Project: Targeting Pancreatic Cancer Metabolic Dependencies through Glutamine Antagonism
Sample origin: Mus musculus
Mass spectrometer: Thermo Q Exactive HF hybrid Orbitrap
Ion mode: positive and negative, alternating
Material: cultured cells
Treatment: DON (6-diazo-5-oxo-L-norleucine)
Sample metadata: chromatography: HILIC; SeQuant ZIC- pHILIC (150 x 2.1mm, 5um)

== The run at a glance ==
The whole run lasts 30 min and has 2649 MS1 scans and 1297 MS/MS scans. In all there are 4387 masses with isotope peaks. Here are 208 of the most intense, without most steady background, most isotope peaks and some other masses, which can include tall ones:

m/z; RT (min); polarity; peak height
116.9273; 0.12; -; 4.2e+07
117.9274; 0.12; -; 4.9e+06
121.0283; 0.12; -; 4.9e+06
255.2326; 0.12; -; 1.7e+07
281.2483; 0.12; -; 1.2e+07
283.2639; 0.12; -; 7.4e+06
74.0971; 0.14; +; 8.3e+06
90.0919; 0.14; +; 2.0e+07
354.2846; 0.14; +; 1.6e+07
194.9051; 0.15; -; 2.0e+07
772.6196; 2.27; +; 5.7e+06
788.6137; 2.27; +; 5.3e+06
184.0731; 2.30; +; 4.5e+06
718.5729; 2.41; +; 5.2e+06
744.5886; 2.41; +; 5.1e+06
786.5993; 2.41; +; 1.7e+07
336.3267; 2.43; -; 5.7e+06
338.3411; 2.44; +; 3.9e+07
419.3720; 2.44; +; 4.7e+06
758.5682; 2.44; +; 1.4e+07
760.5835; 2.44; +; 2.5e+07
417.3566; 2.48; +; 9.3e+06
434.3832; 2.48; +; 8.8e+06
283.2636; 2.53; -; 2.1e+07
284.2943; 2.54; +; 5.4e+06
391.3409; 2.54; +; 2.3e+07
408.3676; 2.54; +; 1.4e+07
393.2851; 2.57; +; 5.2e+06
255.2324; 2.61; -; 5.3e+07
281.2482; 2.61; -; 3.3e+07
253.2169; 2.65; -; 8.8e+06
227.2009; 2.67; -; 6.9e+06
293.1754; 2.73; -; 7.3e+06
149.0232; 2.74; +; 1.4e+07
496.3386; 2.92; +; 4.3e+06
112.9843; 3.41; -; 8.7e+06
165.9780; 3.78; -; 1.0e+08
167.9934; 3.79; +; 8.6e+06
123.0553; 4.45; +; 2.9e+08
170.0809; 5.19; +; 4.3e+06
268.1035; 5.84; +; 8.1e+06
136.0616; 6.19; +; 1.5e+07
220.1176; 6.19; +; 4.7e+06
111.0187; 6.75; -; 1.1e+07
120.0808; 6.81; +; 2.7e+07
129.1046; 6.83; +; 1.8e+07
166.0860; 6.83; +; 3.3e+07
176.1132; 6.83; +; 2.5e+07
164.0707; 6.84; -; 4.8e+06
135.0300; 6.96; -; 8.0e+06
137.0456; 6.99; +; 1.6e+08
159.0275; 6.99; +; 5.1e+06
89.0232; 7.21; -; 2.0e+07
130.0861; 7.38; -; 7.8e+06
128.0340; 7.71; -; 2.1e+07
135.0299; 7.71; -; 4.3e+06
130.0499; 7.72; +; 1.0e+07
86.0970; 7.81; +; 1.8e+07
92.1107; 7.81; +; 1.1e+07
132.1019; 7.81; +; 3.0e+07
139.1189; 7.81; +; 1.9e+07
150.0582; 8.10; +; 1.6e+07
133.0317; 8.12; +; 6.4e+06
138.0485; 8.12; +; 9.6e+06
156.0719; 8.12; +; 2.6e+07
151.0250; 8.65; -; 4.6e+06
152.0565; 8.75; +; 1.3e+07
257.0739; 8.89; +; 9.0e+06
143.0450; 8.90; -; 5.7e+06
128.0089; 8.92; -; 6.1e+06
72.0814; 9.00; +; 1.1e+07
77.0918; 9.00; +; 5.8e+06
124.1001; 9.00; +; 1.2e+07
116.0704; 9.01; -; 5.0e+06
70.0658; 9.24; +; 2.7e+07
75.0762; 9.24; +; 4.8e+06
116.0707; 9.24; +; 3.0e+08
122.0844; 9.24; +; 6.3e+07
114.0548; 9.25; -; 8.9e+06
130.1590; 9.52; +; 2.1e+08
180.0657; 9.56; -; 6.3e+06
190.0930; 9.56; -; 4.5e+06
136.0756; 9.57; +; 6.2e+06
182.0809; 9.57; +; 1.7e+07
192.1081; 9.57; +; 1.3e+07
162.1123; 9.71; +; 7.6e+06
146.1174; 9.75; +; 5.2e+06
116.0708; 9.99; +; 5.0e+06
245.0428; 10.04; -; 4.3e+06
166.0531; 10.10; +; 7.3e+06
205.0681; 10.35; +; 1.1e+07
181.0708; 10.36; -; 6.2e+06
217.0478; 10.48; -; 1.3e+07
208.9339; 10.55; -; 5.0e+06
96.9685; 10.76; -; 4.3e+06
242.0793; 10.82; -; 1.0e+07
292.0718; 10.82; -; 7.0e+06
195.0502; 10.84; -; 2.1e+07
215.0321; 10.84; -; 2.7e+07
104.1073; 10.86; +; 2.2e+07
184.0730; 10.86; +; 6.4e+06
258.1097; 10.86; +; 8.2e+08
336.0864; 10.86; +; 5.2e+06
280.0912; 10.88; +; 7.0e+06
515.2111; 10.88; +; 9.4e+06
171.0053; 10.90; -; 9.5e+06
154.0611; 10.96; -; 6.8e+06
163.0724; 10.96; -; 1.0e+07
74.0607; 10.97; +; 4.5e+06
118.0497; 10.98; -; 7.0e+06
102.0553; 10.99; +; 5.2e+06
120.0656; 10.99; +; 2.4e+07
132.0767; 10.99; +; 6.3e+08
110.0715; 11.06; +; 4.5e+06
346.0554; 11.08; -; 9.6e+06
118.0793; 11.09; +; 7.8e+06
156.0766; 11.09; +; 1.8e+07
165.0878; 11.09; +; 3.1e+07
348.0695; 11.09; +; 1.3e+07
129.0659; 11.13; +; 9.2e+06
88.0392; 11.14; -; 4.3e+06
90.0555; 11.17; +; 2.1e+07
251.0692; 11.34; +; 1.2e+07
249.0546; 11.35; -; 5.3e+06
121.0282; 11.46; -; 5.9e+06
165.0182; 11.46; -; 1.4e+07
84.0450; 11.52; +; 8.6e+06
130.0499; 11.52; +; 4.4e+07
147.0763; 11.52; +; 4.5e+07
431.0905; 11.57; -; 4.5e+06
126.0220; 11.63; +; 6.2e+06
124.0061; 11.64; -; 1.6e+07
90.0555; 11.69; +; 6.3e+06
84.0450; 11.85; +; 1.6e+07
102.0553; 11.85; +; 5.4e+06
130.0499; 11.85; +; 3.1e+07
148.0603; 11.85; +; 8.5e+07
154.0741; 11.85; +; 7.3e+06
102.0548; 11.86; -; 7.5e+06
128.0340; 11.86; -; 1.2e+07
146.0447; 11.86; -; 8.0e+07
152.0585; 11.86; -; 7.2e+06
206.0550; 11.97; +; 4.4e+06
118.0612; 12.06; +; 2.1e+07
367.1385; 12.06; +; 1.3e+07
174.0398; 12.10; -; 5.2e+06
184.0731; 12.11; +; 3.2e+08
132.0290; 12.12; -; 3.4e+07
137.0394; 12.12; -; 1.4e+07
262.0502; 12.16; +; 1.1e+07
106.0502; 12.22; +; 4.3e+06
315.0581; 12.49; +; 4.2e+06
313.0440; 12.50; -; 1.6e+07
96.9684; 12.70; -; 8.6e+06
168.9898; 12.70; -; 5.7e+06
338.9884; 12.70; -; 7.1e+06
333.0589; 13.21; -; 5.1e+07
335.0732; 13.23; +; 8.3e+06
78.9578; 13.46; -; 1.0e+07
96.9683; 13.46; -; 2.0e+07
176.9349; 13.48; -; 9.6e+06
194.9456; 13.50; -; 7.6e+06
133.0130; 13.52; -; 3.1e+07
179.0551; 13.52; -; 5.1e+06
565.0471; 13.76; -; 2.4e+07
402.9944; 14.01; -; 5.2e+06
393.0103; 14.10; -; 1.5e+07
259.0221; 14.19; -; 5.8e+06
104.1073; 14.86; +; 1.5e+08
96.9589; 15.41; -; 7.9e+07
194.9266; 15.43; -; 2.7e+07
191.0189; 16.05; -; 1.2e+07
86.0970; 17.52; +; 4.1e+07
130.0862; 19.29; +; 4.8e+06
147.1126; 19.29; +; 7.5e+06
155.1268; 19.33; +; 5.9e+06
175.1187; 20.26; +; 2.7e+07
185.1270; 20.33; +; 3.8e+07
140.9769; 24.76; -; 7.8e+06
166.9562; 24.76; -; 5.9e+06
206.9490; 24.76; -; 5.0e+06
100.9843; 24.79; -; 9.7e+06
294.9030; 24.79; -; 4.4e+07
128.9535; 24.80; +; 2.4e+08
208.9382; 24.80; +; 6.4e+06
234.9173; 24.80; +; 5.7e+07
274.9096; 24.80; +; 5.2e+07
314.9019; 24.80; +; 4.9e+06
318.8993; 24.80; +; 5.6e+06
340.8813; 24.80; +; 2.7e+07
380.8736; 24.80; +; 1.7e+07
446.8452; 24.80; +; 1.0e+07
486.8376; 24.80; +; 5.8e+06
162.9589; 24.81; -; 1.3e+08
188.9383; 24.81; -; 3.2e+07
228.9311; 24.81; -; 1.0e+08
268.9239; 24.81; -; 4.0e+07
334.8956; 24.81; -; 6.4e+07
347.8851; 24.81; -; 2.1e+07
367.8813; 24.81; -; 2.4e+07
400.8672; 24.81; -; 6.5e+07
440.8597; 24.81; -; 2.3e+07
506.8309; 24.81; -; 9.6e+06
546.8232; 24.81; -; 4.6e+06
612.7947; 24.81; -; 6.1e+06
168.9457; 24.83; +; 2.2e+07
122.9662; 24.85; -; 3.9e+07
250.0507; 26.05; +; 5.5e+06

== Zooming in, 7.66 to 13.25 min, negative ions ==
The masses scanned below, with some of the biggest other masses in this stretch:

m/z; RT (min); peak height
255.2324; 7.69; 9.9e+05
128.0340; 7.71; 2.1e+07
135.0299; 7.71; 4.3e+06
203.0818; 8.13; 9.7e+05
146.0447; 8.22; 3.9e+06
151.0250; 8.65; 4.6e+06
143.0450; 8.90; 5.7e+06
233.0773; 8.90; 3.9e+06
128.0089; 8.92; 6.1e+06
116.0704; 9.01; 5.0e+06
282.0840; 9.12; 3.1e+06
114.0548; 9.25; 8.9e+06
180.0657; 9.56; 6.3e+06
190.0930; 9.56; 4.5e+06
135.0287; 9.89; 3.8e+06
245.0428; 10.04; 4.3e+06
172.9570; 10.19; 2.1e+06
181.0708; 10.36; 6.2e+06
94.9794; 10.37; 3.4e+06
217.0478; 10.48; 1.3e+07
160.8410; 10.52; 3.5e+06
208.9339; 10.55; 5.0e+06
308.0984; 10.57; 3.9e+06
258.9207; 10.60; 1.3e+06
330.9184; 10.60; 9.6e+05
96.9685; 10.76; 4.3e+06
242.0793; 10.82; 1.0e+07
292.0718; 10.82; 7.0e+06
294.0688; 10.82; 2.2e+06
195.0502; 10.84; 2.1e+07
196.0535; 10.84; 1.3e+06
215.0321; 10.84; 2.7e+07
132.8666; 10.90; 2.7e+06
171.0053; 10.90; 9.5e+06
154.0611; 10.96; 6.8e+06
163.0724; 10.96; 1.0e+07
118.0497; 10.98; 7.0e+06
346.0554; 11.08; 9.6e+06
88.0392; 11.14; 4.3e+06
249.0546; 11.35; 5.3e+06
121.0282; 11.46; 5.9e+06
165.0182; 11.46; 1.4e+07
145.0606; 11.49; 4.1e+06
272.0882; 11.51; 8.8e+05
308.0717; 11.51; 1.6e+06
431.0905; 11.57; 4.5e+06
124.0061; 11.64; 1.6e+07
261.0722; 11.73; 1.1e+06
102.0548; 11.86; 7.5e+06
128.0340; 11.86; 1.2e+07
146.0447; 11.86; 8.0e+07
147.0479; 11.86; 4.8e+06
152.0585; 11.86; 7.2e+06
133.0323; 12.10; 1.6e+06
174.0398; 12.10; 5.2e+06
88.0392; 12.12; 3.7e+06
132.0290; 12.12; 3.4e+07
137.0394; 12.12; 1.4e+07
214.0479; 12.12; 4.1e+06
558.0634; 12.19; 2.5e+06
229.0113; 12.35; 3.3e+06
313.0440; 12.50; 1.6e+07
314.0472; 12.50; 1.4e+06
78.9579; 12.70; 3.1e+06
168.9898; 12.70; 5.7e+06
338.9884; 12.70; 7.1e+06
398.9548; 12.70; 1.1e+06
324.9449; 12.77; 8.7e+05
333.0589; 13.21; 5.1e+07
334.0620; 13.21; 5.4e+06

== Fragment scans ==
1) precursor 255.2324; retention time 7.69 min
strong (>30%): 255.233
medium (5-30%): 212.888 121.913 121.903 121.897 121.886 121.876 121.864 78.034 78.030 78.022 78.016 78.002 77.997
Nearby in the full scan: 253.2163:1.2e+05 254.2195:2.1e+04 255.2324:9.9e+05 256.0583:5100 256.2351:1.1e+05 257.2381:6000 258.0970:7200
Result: Ion formula probably C16H31O2-. This scan alone may not settle the call.

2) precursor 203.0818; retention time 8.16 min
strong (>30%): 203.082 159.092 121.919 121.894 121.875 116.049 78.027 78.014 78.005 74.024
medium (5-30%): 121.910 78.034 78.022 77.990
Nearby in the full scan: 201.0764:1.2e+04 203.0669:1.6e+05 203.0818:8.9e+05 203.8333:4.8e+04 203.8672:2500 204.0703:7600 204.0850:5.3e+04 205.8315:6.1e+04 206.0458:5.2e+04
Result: Ion formula probably C11H11N2O2-. This scan alone may not settle the call. Some main peaks are unassigned, so the spectrum may be mixed.

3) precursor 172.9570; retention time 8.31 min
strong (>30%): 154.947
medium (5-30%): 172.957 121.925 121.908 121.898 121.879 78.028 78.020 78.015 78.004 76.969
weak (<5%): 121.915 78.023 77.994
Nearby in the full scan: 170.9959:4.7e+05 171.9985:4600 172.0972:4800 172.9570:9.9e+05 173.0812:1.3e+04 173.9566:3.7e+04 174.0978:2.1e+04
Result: Likely inorganic or metal-containing ion. Confidence 0.80.

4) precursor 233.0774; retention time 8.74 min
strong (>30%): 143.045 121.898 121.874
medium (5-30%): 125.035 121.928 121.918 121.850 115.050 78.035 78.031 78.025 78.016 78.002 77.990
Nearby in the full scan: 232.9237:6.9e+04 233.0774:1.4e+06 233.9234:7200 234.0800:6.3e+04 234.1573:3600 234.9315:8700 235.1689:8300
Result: Ion formula probably C8H13N2O6-. The call may need more than this one scan. Some main peaks are unassigned, so the spectrum may be mixed.

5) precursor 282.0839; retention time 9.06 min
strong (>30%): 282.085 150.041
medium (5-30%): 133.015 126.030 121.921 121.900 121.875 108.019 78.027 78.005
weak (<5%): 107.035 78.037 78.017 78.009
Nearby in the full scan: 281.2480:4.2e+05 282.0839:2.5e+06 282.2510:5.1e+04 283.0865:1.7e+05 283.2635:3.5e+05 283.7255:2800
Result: Likely formula C10H13N5O5 ([M-H]-, ion C10H12N5O5-). This scan alone may not settle the call. Confidence 0.93.
Fragment ions: 133.015 C4H5O5-; 150.041 C4H8NO5-; 282.085 C10H12N5O5- (precursor)
Candidates for C10H13N5O5 [M-H]-, with the chance of each: Guanosine, Nc1nc2c(ncn2C2OC(CO)C(O)C2O)c(=O)[nH]1 (0.25); Nc1nc2c(cnn2C2OC(CO)C(O)C2O)c(=O)[nH]1 (0.07); Crotonoside, Nc1nc(O)nc2c1ncn2C1OC(CO)C(O)C1O (0.07); Nc1nc2c(ncn2CC2OC(O)C(O)C2O)c(=O)[nH]1 (0.05); Nc1nc2nn(C3OC(CO)C(O)C3O)cc2c(=O)[nH]1 (0.05); other (0.51)

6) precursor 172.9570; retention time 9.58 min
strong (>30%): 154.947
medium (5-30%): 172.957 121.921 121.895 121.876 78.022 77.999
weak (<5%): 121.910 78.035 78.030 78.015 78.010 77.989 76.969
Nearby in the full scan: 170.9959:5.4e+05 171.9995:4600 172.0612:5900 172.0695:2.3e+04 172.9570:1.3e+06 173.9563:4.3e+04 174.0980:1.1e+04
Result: Likely inorganic or metal-containing ion. Confidence 0.80.

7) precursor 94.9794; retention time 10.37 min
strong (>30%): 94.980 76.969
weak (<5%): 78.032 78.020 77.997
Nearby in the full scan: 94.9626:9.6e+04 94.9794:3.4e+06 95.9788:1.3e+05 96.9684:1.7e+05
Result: Likely inorganic or metal-containing ion. Confidence 0.80.

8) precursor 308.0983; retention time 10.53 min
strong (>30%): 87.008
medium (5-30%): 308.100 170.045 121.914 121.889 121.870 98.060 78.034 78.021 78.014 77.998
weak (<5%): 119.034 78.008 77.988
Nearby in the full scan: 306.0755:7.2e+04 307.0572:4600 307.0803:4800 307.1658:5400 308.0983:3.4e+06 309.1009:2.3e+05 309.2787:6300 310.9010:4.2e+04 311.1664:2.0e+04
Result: The ion is C11H18NO9-. This scan alone may not settle the call.

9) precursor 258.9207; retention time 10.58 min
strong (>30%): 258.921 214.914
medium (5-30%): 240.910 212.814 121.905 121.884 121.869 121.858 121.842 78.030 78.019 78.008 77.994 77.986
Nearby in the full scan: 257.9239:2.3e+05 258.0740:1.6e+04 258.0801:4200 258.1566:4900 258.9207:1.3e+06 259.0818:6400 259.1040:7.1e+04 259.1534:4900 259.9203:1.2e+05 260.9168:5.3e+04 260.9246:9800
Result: Likely inorganic or metal-containing ion. Confidence 0.65.

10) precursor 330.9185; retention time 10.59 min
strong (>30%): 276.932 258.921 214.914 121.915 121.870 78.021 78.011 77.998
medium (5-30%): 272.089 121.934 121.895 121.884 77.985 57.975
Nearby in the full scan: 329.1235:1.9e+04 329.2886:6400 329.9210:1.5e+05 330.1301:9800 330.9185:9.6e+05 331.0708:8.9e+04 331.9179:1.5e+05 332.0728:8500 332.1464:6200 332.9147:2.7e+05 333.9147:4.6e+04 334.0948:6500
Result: Likely inorganic or metal-containing ion. Confidence 0.65.

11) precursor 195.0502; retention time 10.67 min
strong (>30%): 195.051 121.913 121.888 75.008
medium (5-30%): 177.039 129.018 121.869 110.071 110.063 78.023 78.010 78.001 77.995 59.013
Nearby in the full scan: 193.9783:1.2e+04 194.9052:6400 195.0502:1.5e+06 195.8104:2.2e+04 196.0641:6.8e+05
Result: The ion is C6H11O7-. This scan alone may not settle the call.

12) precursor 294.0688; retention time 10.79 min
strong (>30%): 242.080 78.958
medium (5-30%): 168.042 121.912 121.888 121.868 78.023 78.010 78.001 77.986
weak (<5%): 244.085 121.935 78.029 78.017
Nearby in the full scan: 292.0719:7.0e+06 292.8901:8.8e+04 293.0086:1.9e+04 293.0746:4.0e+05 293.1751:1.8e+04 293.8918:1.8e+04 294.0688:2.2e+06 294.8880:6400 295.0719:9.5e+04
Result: Ion formula probably C8H20ClNO6P-. What was isolated is the M+2 isotope of that ion.

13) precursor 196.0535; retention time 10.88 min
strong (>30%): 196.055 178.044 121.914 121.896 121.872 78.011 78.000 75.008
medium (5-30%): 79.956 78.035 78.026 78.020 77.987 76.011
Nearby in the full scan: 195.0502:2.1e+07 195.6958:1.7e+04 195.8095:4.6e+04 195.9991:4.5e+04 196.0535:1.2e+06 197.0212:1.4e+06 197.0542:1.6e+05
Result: Neutral losses: H2O to 178.044. Formula: undetermined. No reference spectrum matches.

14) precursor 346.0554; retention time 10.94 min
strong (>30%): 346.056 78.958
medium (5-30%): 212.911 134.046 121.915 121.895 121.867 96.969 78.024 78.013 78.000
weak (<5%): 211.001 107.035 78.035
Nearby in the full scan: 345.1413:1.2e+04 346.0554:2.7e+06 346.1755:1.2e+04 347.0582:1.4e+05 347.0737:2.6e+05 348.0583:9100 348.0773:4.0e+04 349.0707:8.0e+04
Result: The ion is C10H13N5O7P-.

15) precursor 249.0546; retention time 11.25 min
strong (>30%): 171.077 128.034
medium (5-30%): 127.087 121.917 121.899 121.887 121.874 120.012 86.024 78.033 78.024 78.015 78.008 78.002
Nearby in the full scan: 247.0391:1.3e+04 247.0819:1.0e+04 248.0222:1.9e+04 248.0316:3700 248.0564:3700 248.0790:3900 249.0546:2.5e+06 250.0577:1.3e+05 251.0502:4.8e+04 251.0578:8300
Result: Ion formula probably C8H13N2O5S-. This scan alone may not settle the call.

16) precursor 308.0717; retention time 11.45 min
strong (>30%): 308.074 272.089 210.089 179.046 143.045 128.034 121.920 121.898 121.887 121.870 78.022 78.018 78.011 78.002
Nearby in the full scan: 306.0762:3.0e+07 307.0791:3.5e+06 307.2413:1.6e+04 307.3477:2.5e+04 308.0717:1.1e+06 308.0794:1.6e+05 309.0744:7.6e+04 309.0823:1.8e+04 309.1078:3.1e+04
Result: Formula: undetermined. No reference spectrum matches.

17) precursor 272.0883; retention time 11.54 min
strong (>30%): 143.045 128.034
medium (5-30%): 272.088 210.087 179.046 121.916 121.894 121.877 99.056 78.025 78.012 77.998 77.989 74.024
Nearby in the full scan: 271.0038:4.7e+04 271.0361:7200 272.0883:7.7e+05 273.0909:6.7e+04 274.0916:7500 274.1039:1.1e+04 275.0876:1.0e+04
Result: Ion formula probably C10H14N3O6-.

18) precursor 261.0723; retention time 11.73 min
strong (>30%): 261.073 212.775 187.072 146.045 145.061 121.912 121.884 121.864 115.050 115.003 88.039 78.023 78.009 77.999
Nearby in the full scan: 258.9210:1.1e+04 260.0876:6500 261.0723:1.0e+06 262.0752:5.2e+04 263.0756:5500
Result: Ion formula probably C9H13N2O7-.

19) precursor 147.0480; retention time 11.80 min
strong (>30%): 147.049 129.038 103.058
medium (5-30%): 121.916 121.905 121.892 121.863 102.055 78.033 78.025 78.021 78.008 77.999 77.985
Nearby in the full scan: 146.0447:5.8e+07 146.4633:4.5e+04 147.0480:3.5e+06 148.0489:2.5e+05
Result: Neutral losses: H2O to 129.038, CO2 to 103.058. Formula: undetermined. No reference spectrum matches.

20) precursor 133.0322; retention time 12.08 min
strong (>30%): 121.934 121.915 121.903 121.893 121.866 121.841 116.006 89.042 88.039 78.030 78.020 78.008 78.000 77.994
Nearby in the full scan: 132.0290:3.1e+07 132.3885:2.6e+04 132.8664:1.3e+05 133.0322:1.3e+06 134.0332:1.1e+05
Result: Neutral losses: NH3 to 116.006, CO2 to 89.042. Formula: undetermined. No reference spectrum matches.

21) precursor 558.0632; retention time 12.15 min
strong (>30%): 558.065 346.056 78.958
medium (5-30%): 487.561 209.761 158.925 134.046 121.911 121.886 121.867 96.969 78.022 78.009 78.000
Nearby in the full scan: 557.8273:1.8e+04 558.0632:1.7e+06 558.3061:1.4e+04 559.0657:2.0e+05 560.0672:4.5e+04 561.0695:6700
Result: The ion is C15H22N5O14P2-.

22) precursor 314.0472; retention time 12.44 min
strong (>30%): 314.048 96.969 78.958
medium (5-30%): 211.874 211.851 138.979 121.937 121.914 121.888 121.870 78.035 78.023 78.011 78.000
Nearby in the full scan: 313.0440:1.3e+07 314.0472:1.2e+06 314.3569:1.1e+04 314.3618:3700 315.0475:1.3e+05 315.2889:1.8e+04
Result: The ion is C8H14N2O9P-. What was isolated is the M+1 isotope of that ion.

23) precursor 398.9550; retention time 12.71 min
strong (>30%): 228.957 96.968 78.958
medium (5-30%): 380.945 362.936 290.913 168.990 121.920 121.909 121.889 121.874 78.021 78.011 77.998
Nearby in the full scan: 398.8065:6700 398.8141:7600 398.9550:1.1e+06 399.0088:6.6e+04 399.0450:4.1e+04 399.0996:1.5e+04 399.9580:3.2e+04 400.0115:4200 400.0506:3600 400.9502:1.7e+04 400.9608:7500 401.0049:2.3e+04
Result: Likely inorganic or metal-containing ion. Confidence 0.80.

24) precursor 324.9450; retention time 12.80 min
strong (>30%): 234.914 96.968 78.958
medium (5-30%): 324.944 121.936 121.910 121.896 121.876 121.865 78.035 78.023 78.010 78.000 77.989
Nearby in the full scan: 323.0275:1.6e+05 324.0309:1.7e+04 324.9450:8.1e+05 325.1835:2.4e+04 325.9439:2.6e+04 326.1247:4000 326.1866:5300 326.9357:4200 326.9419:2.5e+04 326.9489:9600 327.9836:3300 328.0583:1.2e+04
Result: Likely inorganic or metal-containing ion. Confidence 0.65.

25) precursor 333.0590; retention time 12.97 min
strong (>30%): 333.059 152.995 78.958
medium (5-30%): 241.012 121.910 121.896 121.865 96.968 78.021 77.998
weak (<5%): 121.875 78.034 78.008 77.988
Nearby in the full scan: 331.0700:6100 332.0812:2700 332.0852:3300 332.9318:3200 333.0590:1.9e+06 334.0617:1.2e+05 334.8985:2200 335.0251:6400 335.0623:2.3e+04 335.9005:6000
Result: The ion is C9H18O11P-. This scan alone may not settle the call.

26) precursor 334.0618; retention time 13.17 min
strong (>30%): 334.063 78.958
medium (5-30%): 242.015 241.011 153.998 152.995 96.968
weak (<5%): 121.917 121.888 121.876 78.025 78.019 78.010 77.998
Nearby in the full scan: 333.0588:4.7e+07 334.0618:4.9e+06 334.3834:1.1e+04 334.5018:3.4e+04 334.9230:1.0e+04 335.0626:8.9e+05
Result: Probably not a sample metabolite as such: magnesium adduct ion, MgC17H14N2O2S-. Confidence 0.55.

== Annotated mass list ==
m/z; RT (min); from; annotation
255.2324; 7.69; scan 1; tentatively C16H31O2-
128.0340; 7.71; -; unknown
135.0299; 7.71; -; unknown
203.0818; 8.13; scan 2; tentatively C11H11N2O2- (the spectrum may be mixed)
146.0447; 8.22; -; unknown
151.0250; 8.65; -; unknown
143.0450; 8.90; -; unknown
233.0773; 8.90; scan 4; tentatively C8H13N2O6- (the spectrum may be mixed)
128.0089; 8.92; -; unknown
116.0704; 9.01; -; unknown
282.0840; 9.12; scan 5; probably C10H13N5O5 [M-H]-
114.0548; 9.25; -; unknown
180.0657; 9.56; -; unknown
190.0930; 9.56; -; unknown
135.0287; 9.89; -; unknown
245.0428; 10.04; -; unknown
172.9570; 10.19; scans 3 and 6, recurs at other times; probably an inorganic or metal-containing ion (perhaps background, or a peak's tail)
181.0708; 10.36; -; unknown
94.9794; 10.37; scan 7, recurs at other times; probably an inorganic or metal-containing ion (perhaps background, or a peak's tail)
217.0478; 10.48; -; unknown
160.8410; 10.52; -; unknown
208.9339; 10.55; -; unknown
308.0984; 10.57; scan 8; probably C11H18NO9-
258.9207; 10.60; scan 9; probably an inorganic or metal-containing ion
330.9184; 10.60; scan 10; probably an inorganic or metal-containing ion
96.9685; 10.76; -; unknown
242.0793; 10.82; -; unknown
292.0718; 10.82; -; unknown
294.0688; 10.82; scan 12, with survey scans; probably an isotope peak of 292.0718
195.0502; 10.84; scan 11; probably C6H11O7-
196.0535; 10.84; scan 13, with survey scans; probably an isotope peak of 195.0502
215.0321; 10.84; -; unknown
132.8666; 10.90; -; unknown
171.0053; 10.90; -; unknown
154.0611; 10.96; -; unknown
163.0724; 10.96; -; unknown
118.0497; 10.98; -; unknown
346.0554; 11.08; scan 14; probably C10H13N5O7P-
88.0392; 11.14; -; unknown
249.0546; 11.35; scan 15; tentatively C8H13N2O5S-
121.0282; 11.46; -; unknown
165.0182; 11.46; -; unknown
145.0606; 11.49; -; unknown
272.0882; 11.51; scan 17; tentatively C10H14N3O6-
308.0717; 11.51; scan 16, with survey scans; probably an isotope peak of 306.0761
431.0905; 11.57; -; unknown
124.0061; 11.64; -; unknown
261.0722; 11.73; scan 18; tentatively C9H13N2O7-
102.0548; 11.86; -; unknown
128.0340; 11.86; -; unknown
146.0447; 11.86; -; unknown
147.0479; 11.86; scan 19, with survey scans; probably an isotope peak of 146.0447
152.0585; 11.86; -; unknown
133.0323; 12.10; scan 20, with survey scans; probably an isotope peak of 132.0290
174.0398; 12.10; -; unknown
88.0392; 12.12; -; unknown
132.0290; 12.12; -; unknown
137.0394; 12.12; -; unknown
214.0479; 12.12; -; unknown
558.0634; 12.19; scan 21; probably C15H22N5O14P2-
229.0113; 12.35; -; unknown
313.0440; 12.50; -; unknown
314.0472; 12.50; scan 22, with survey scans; probably an isotope peak of 313.0440
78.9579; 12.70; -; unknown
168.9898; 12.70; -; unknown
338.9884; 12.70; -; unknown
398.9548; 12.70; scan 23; probably an inorganic or metal-containing ion
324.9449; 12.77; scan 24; probably an inorganic or metal-containing ion
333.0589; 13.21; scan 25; probably C9H18O11P-
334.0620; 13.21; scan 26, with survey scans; probably an isotope peak of 333.0589